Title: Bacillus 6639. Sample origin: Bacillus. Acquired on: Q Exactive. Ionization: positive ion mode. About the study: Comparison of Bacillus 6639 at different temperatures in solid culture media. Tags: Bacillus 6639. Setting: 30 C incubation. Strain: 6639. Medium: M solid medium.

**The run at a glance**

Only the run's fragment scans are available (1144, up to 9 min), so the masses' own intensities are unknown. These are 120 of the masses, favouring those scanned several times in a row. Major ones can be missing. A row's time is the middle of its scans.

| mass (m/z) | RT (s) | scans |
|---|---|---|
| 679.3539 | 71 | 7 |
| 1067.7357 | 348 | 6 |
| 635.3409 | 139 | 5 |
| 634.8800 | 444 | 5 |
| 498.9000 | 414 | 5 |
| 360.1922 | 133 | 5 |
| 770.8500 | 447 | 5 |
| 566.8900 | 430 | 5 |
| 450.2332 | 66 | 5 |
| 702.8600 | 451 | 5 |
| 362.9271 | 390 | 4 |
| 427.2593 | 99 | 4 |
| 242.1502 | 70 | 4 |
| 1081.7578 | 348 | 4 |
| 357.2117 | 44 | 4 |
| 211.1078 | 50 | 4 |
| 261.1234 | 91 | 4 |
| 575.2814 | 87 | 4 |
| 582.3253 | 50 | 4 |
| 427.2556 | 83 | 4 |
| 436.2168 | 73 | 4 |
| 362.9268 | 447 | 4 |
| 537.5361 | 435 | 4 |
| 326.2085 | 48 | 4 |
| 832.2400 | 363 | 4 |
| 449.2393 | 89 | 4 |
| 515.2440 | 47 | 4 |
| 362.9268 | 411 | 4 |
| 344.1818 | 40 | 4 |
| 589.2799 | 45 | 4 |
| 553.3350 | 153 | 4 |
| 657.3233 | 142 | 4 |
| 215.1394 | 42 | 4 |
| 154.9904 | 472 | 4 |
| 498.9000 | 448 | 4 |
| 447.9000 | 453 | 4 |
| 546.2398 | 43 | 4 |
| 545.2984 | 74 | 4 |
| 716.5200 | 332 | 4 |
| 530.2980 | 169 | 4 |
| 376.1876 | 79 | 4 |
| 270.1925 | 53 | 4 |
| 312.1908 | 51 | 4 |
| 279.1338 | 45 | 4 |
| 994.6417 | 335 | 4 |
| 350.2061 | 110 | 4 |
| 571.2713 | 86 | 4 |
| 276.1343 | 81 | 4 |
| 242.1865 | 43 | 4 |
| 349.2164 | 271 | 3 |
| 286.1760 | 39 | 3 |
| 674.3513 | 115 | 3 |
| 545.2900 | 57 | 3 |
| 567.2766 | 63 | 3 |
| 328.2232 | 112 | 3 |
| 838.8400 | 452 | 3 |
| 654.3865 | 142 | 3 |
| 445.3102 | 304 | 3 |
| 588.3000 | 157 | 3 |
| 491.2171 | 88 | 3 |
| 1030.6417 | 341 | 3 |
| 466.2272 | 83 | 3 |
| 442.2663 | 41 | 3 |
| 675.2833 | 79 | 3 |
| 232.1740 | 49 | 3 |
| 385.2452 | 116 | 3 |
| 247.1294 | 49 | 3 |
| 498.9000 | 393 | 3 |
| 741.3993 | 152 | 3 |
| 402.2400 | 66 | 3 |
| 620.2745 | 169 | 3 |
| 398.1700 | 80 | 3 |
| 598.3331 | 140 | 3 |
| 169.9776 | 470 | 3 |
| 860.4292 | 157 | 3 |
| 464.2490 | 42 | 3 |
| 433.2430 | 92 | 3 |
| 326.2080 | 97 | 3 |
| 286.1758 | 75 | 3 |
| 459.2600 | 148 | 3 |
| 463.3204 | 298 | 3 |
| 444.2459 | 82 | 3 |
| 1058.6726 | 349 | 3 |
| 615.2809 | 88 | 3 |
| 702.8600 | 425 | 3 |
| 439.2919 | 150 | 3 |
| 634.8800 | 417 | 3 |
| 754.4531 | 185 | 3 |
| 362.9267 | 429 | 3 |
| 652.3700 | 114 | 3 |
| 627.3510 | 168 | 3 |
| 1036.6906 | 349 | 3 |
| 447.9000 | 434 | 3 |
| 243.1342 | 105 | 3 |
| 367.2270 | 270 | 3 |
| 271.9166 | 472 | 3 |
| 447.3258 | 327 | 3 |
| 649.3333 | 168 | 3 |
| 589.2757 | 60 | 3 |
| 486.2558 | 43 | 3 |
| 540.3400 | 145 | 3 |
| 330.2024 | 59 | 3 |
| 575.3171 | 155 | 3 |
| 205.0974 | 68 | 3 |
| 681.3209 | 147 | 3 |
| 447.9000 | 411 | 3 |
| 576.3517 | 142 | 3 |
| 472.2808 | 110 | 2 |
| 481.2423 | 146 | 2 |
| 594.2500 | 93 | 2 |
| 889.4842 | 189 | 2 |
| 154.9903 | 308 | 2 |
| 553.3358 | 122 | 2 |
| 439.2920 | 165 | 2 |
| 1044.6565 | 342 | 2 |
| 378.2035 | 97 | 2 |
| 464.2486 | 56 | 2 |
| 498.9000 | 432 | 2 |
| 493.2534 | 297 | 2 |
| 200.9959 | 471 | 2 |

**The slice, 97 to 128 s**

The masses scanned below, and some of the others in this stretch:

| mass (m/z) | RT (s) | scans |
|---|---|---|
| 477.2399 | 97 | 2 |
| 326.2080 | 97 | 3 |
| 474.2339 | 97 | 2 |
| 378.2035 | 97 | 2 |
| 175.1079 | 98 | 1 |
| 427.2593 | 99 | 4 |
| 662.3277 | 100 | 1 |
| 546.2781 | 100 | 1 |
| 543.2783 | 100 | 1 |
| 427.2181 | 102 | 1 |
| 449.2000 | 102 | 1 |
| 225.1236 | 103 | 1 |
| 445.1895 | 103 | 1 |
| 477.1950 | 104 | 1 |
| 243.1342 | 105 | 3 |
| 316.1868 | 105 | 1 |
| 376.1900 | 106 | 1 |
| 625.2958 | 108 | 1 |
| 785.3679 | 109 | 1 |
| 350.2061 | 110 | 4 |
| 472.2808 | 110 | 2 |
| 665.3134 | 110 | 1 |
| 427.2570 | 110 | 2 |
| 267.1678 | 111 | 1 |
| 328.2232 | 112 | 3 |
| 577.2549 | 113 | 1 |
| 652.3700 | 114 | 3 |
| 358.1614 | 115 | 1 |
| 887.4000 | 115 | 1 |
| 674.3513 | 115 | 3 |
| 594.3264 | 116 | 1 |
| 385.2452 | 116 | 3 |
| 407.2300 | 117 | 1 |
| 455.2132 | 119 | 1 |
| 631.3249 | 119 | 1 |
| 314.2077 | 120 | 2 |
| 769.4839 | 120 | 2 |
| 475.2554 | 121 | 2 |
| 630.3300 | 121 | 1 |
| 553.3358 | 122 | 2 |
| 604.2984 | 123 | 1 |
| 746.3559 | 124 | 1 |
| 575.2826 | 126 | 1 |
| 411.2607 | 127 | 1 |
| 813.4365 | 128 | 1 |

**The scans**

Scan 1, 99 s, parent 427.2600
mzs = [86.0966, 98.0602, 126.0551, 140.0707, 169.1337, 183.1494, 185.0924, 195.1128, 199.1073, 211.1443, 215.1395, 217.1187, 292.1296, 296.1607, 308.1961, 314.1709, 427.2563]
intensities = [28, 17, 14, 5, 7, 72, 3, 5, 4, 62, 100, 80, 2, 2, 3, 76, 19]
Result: Fragments with one fitting formula: 169.1337 C9H17N2O+, 126.0551 C6H8NO2+, 98.0602 C5H8NO+, 86.0966 C5H12N+. Possible markers: 86.0966 (leucine or isoleucine immonium). No formula scored well. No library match.

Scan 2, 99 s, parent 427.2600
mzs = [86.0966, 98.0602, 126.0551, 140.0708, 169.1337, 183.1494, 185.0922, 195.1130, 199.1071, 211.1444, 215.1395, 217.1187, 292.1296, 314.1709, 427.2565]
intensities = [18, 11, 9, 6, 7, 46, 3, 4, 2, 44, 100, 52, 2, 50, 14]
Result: Fragments with one fitting formula: 169.1337 C9H17N2O+, 140.0708 C7H10NO2+, 126.0551 C6H8NO2+, 98.0602 C5H8NO+, 86.0966 C5H12N+. Possible markers: 86.0966 (leucine or isoleucine immonium). No formula scored well. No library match.

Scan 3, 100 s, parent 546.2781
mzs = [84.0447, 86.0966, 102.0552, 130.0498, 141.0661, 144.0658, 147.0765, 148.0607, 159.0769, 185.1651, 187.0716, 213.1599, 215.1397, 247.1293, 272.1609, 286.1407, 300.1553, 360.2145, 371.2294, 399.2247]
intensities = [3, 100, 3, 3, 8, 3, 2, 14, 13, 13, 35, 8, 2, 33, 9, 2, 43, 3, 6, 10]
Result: Likely formula C23H39N5O10 ([M+H]+, ion C23H40N5O10+).
Fragment ions: 86.0966: C5H12N+ | 141.0661: C6H9N2O2+ | 148.0607: C5H10NO4+ | 159.0769: C6H11N2O3+ | 185.1651: C10H21N2O+ | 187.0716: C7H11N2O4+ | 213.1599: C11H21N2O2+ | 247.1293: C10H19N2O5+ | 272.1609: C12H22N3O4+ | 300.1553: C13H22N3O5+ | 399.2247: C18H31N4O6+ loss of C5H9NO4

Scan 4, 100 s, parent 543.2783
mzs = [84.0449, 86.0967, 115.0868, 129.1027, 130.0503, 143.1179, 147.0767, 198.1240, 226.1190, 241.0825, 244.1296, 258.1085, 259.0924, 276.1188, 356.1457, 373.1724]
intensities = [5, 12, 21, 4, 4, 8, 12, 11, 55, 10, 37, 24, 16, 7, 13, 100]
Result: Likely formula C23H38N6O9 ([M+H]+, ion C23H39N6O9+).
Ranked candidates for C23H38N6O9 [M+H]+: 0.12 CCC(C)C(NC(=O)CN)C(=O)N1CCCC1C(=O)NC(CCC(N)=O)C(=O)NC(CCC(=O)O)C(=O)O (in silico) | 0.09 CC(C)CC(NC(=O)CN)C(=O)N1CCCC1C(=O)NC(CCC(N)=O)C(=O)NC(CCC(=O)O)C(=O)O (in silico) | 0.79 other
Fragment ions: 84.0449: C4H6NO+ | 86.0967: C5H12N+ | 115.0868: C5H11N2O+ | 130.0503: C5H8NO3+ | 143.1179: C7H15N2O+ | 147.0767: C5H11N2O3+ | 198.1240: C9H16N3O2+ | 226.1190: C10H16N3O3+ | 244.1296: C10H18N3O4+ | 258.1085: C10H16N3O5+ | 259.0924: C10H15N2O6+ | 276.1188: C10H18N3O6+ | 356.1457: C15H22N3O7+ loss of C8H17N3O2 | 373.1724: C15H25N4O7+ loss of C8H14N2O2

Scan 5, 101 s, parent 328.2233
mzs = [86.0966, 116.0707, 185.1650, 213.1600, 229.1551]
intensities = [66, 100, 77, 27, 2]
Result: Likely formula C16H29N3O4 ([M+H]+, ion C16H30N3O4+). Likely class: Carboxylic acids and derivatives.
Ranked candidates for C16H29N3O4 [M+H]+: 0.29 Val-Leu-Pro, CC(C)CC(NC(=O)C(N)C(C)C)C(=O)N1CCCC1C(=O)O | 0.14 Val-Ile-Pro, CCC(C)C(NC(=O)C(N)C(C)C)C(=O)N1CCCC1C(=O)O | 0.06 Ile-Val-Pro, CCC(C)C(N)C(=O)NC(C(=O)N1CCCC1C(=O)O)C(C)C | 0.05 Leu-Val-Pro, CC(C)CC(N)C(=O)NC(C(=O)N1CCCC1C(=O)O)C(C)C | 0.46 other
Fragment ions: 86.0966: C5H12N+ | 116.0707: C5H10NO2+ | 185.1650: C10H21N2O+ loss of C6H9NO3 | 213.1600: C11H21N2O2+ loss of C5H9NO2

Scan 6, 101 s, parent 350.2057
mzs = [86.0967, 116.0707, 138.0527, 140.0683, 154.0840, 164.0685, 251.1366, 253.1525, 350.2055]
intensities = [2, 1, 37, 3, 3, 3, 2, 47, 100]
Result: Elutes with scan 5, and together they fit one molecule, C16H29N3O4, as [M+H]+ there and [M+Na]+ here. That would make the ion C16H29N3NaO4+.
Ranked candidates for C16H29N3O4 [M+Na]+: 0.22 Val-Leu-Pro, CC(C)CC(NC(=O)C(N)C(C)C)C(=O)N1CCCC1C(=O)O | 0.14 Val-Ile-Pro, CCC(C)C(NC(=O)C(N)C(C)C)C(=O)N1CCCC1C(=O)O | 0.64 other
Fragment ions: 138.0527: C5H9NNaO2+ | 140.0683: C5H11NNaO2+ | 154.0840: C6H13NNaO2+ loss of C10H16N2O2 | 164.0685: C7H11NNaO2+ loss of C9H18N2O2 | 253.1525: C11H22N2NaO3+ loss of C5H7NO | 350.2055: precursor

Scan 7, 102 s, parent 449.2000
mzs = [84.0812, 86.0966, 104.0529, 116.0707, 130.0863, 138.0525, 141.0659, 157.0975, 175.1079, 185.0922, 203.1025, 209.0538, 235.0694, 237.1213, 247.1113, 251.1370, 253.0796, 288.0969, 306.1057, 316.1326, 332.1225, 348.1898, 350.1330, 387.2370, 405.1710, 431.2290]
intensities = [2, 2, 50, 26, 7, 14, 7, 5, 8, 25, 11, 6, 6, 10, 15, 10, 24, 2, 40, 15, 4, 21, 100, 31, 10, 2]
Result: Fragments with one fitting formula: 141.0659 C6H9N2O2+, 130.0863 C6H12NO2+, 116.0707 C5H10NO2+. No formula scored well. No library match.

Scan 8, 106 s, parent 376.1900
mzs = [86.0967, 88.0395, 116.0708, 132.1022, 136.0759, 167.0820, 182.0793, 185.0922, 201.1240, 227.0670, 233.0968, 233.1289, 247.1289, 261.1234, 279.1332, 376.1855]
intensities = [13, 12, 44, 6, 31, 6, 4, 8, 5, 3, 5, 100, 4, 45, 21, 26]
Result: Fragments with one fitting formula: 167.0820 C8H11N2O2+, 136.0759 C8H10NO+, 132.1022 C6H14NO2+, 116.0708 C5H10NO2+, 88.0395 C3H6NO2+, 86.0967 C5H12N+. Possible markers: 136.0759 (tyrosine immonium). Ranked ion formulas (unconfirmed): C16H30N3O5S+ 0.44. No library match.

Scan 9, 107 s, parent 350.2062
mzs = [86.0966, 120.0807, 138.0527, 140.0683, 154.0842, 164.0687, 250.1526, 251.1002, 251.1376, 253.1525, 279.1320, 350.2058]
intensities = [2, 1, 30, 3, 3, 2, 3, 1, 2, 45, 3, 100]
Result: Appears at about the same time as scan 5, and together they fit one molecule, C16H29N3O4, as [M+H]+ there and [M+Na]+ here. That would make the ion C16H29N3NaO4+.
Ranked candidates for C16H29N3O4 [M+Na]+: 0.22 Val-Leu-Pro, CC(C)CC(NC(=O)C(N)C(C)C)C(=O)N1CCCC1C(=O)O | 0.14 Val-Ile-Pro, CCC(C)C(NC(=O)C(N)C(C)C)C(=O)N1CCCC1C(=O)O | 0.64 other
Fragment ions: 86.0966: C5H12N+ | 138.0527: C5H9NNaO2+ | 140.0683: C5H11NNaO2+ | 154.0842: C6H13NNaO2+ loss of C10H16N2O2 | 164.0687: C7H11NNaO2+ loss of C9H18N2O2 | 250.1526: C11H21N3NaO2+ loss of C5H8O2 | 251.1376: C11H20N2NaO3+ loss of C5H9NO | 253.1525: C11H22N2NaO3+ loss of C5H7NO | 279.1320: C12H20N2NaO4+ loss of C4H9N | 350.2058: precursor

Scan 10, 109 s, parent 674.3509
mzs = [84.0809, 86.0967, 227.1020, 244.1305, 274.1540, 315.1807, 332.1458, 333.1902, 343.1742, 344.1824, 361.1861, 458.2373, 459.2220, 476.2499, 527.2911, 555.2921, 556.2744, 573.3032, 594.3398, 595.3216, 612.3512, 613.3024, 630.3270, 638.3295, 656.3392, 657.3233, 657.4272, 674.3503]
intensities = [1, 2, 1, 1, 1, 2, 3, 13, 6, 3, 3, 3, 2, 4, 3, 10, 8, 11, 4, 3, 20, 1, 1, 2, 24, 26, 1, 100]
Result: Tentative composition C30H49N7NaO9+.
Fragment ions: 84.0809: C5H10N+ | 86.0967: C5H12N+ | 527.2911: C22H42N5NaO8+• | 595.3216: C29H44N6NaO6+ loss of CH5NO3 | 612.3512: C29H47N7NaO6+ loss of CH2O3 | 656.3392: C30H47N7NaO8+ loss of H2O | 657.3233: C30H46N6NaO9+ loss of NH3 | 674.3503: precursor

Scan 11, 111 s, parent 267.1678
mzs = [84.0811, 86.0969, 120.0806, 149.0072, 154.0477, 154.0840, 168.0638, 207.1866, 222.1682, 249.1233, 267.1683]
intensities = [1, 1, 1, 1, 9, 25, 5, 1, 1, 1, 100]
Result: Tentatively Leucylleucine, CC(C)CC(N)C(=O)NC(CC(C)C)C(=O)O or a related isomer (C12H24N2O3, [M+Na]+). Likely class: Carboxylic acids and derivatives.
Fragment ions: 120.0806: C8H10N+ | 154.0477: C5H9NNaO3+ loss of C7H15N | 154.0840: C6H13NNaO2+ loss of C6H11NO | 168.0638: C6H11NNaO3+ loss of C6H13N | 267.1683: precursor

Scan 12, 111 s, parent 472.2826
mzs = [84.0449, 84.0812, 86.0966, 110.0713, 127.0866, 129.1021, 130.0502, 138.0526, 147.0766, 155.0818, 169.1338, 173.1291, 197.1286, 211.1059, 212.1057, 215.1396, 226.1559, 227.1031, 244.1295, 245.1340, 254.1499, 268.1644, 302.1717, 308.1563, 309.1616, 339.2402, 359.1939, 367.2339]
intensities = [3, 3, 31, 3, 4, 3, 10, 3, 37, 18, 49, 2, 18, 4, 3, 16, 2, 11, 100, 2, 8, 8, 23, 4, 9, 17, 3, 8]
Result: Fragments with one fitting formula: 169.1338 C9H17N2O+, 155.0818 C7H11N2O2+, 147.0766 C5H11N2O3+, 130.0502 C5H8NO3+, 86.0966 C5H12N+. Possible markers: 86.0966 (leucine or isoleucine immonium). No formula scored well. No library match.

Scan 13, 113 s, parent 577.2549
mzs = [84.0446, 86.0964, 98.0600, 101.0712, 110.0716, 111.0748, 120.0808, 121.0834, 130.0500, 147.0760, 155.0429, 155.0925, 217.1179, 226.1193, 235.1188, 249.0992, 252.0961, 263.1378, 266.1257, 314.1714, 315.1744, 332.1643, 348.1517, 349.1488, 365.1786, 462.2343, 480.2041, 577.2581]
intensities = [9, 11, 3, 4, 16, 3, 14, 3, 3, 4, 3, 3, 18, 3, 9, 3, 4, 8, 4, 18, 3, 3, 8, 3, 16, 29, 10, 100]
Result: Fragments with one fitting formula: 155.0925 C6H11N4O+, 147.0760 C5H11N2O3+, 130.0500 C5H8NO3+, 120.0808 C8H10N+, 110.0716 C5H8N3+, 101.0712 C4H9N2O+, 98.0600 C5H8NO+, 86.0964 C5H12N+, 84.0446 C4H6NO+. Possible markers: 120.0808 (phenylalanine immonium), 110.0716 (histidine immonium), 86.0964 (leucine or isoleucine immonium). No formula scored well. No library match.

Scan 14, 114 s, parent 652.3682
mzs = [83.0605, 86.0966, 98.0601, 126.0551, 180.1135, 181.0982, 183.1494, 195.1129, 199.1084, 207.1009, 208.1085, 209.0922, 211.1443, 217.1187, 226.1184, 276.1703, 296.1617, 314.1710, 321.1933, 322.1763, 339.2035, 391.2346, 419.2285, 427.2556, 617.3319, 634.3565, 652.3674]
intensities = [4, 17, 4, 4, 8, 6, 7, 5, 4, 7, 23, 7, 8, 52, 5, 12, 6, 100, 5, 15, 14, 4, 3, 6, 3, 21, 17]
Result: Likely formula C30H49N7O9 ([M+H]+, ion C30H50N7O9+).
Ranked candidates for C30H49N7O9 [M+H]+: 0.16 CC(C)CC(NC(=O)C1CCCN1C(=O)C(N)CCC(N)=O)C(=O)N1CCCC1C(=O)N1CCCC1C(=O)NC(C(=O)O)C(C)O (in silico) | 0.84 other
Fragment ions: 86.0966: C5H12N+ | 126.0551: C6H8NO2+ | 180.1135: C9H14N3O+ | 181.0982: C9H13N2O2+ | 183.1494: C10H19N2O+ | 195.1129: C10H15N2O2+ | 207.1009: C12H15O3+ | 208.1085: C10H14N3O2+ | 209.0922: C10H13N2O3+ | 211.1443: C11H19N2O2+ | 217.1187: C9H17N2O4+ | 226.1184: C10H16N3O3+ | 276.1703: C15H22N3O2+ | 314.1710: C14H24N3O5+ | 321.1933: C16H25N4O3+ | 322.1763: C16H24N3O4+ | 339.2035: C16H27N4O4+ | 427.2556: C20H35N4O6+ | 634.3565: C30H48N7O8+ loss of H2O | 652.3674: precursor

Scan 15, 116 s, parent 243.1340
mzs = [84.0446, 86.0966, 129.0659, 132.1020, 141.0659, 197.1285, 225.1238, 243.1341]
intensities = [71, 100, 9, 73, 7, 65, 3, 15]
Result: The ion is C11H19N2O4+. May be an in-source fragment.
Fragment ions: 84.0446: C4H6NO+ loss of C7H13NO3 | 86.0966: C5H12N+ loss of C6H7NO4 | 129.0659: C5H9N2O2+ loss of C6H10O2 | 132.1020: C6H14NO2+ loss of C5H5NO2 | 141.0659: C6H9N2O2+ loss of C5H10O2 | 197.1285: C10H17N2O2+ loss of CH2O2 | 243.1341: precursor

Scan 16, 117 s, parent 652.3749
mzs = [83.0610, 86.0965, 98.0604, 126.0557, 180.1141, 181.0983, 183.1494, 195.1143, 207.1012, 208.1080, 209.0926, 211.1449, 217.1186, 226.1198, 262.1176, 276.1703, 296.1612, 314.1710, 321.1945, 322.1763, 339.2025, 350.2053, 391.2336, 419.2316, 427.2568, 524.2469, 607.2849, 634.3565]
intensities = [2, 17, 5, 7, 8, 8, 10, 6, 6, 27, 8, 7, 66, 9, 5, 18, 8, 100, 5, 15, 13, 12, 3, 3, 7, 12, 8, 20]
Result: Fragments with one fitting formula: 126.0557 C6H8NO2+, 86.0965 C5H12N+. Possible markers: 86.0965 (leucine or isoleucine immonium). No formula scored well. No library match.

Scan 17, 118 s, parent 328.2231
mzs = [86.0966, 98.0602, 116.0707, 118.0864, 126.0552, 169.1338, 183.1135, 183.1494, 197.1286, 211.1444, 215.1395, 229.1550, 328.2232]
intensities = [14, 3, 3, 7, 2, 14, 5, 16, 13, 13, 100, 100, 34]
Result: Likely formula C16H29N3O4 ([M+H]+, ion C16H30N3O4+).
Ranked candidates for C16H29N3O4 [M+H]+: 0.28 Ile-Pro-Val, CCC(C)C(N)C(=O)N1CCCC1C(=O)NC(C(=O)O)C(C)C | 0.14 Leu-Pro-Val, CC(C)CC(N)C(=O)N1CCCC1C(=O)NC(C(=O)O)C(C)C | 0.08 Diprotin B, CC(C)CC(NC(=O)C1CCCN1C(=O)C(N)C(C)C)C(=O)O | 0.06 CCC(C)C(NC(=O)C1CCCN1C(=O)C(N)C(C)C)C(=O)O | 0.44 other
Fragment ions: 86.0966: C5H12N+ | 118.0864: C5H12NO2+ | 169.1338: C9H17N2O+ loss of C7H13NO3 | 183.1135: C9H15N2O2+ loss of C7H15NO2 | 183.1494: C10H19N2O+ loss of C6H11NO3 | 197.1286: C10H17N2O2+ loss of C6H13NO2 | 211.1444: C11H19N2O2+ loss of C5H11NO2 | 215.1395: C10H19N2O3+ loss of C6H11NO | 229.1550: C11H21N2O3+ loss of C5H9NO | 328.2232: precursor

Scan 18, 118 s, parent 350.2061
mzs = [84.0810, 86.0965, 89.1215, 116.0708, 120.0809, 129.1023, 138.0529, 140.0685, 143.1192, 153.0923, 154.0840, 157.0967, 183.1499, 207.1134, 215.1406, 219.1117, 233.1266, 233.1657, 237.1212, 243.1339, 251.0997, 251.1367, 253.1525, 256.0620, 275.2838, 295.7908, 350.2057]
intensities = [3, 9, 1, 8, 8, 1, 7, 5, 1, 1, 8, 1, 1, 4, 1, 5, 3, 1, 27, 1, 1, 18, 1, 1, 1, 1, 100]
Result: This mass peaks at the same time as that of scan 5, and the two masses fit one molecule, C16H29N3O4, as [M+H]+ there and [M+Na]+ here. The ion is then C16H29N3NaO4+.
Fragment ions: 84.0810: C5H10N+ | 86.0965: C5H12N+ | 116.0708: C5H10NO2+ | 120.0809: C8H10N+ | 129.1023: C6H13N2O+ | 138.0529: C5H9NNaO2+ | 140.0685: C5H11NNaO2+ | 154.0840: C6H13NNaO2+ loss of C10H16N2O2 | 207.1134: C11H15N2O2+ | 233.1266: C11H18N2NaO2+ loss of C5H11NO2 | 237.1212: C10H18N2NaO3+ loss of C6H11NO | 251.0997: C10H16N2NaO4+ loss of C6H13N | 251.1367: C11H20N2NaO3+ loss of C5H9NO | 253.1525: C11H22N2NaO3+ loss of C5H7NO | 350.2057: precursor

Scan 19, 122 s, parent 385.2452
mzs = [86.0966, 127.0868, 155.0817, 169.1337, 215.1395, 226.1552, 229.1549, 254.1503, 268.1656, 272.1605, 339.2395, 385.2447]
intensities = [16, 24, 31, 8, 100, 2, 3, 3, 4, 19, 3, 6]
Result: The ion is C18H33N4O5+. Likely class: Polypeptides.
Fragment ions: 86.0966: C5H12N+ | 127.0868: C6H11N2O+ | 155.0817: C7H11N2O2+ | 169.1337: C9H17N2O+ | 215.1395: C10H19N2O3+ loss of C8H14N2O2 | 272.1605: C12H22N3O4+ loss of C6H11NO | 385.2447: precursor

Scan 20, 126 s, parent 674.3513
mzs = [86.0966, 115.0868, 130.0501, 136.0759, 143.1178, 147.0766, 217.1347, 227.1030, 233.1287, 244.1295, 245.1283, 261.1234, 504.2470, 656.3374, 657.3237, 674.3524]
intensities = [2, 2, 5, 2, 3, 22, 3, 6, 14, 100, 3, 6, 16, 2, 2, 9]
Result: This mass peaks at the same time as that of scan 14, and the two masses fit one molecule, C30H49N7O9, as [M+H]+ there and [M+Na]+ here. Going by this scan only: Tentatively CC(N)C(=O)NC(C(=O)N1CCCC1C(=O)NC(Cc1ccc(O)cc1)C(=O)N1CCCC1C(=O)NC(CCC(N)=O)C(=O)O)C(C)C or a related isomer (C32H47N7O9, [M+H]+).
Fragment ions: 130.0501: C5H8NO3+ | 147.0766: C5H11N2O3+ | 227.1030: C10H15N2O4+ | 233.1287: C13H17N2O2+ | 244.1295: C10H18N3O4+ | 261.1234: C14H17N2O3+ | 674.3524: precursor

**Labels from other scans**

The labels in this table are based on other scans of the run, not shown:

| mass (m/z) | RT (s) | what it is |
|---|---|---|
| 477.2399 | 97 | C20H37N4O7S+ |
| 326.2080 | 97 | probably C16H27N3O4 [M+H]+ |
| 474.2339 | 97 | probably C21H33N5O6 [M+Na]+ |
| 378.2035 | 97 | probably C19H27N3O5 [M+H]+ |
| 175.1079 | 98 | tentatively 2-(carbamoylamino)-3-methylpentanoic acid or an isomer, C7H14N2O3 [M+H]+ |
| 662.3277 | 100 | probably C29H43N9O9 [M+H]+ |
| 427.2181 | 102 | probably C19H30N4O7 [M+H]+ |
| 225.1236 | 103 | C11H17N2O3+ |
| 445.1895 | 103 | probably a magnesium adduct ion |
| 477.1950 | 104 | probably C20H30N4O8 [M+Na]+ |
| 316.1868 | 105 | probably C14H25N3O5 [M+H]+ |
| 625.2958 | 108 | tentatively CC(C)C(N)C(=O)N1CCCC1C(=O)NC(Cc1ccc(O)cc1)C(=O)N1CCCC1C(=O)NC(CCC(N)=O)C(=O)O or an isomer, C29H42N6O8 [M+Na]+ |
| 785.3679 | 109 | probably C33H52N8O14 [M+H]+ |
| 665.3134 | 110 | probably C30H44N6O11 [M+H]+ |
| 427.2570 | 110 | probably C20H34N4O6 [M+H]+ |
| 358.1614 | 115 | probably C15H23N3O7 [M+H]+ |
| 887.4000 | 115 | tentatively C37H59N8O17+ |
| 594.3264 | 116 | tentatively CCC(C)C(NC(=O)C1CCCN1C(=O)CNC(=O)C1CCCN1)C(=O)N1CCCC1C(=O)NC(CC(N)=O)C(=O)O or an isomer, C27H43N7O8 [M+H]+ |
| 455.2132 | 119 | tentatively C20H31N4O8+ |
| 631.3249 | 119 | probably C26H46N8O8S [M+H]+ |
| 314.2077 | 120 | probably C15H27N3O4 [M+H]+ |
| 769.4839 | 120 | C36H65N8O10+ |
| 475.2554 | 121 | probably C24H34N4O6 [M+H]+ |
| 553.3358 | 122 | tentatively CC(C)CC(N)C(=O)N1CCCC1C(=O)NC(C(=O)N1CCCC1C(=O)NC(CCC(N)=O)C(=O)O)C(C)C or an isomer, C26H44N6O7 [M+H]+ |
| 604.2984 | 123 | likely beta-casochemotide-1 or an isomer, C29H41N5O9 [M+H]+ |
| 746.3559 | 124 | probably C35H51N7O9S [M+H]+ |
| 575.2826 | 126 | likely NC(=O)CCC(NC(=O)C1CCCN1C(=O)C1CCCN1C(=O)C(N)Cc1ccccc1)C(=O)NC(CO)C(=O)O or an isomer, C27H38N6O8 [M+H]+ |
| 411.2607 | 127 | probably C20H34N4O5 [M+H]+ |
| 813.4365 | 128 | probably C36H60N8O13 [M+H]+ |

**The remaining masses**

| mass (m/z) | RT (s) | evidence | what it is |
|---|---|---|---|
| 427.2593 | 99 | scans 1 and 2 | unlabelled |
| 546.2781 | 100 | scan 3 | probably C23H39N5O10 [M+H]+ |
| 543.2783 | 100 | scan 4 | probably C23H38N6O9 [M+H]+ |
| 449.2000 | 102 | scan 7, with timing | probably [M+Na]+ of the molecule that gives 427.2181 (C19H30N4O7) |
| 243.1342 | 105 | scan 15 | C11H19N2O4+ |
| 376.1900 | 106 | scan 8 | unlabelled |
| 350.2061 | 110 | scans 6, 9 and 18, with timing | probably [M+Na]+ of the molecule that gives 328.2232 (C16H29N3O4) |
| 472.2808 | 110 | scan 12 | unlabelled |
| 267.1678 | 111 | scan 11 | tentatively Leucylleucine or an isomer, C12H24N2O3 [M+Na]+ |
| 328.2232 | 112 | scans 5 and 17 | probably C16H29N3O4 [M+H]+ |
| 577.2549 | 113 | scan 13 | unlabelled |
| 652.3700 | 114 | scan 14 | probably C30H49N7O9 [M+H]+ |
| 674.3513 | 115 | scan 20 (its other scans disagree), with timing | tentatively CC(N)C(=O)NC(C(=O)N1CCCC1C(=O)NC(Cc1ccc(O)cc1)C(=O)N1CCCC1C(=O)NC(CCC(N)=O)C(=O)O)C(C)C or an isomer, C32H47N7O9 [M+H]+, though it may just be [M+Na]+ of the molecule that gives 652.3700 (C30H49N7O9) |
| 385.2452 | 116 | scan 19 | C18H33N4O5+ |
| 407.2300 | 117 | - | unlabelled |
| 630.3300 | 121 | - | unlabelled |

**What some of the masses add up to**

- At 102 s, 2 masses probably come from one molecule, C19H30N4O7: 427.2181 [M+H]+ and 449.2000 [M+Na]+.
- At 112 s, 2 masses probably come from one molecule, C16H29N3O4: 328.2232 [M+H]+ and 350.2061 [M+Na]+.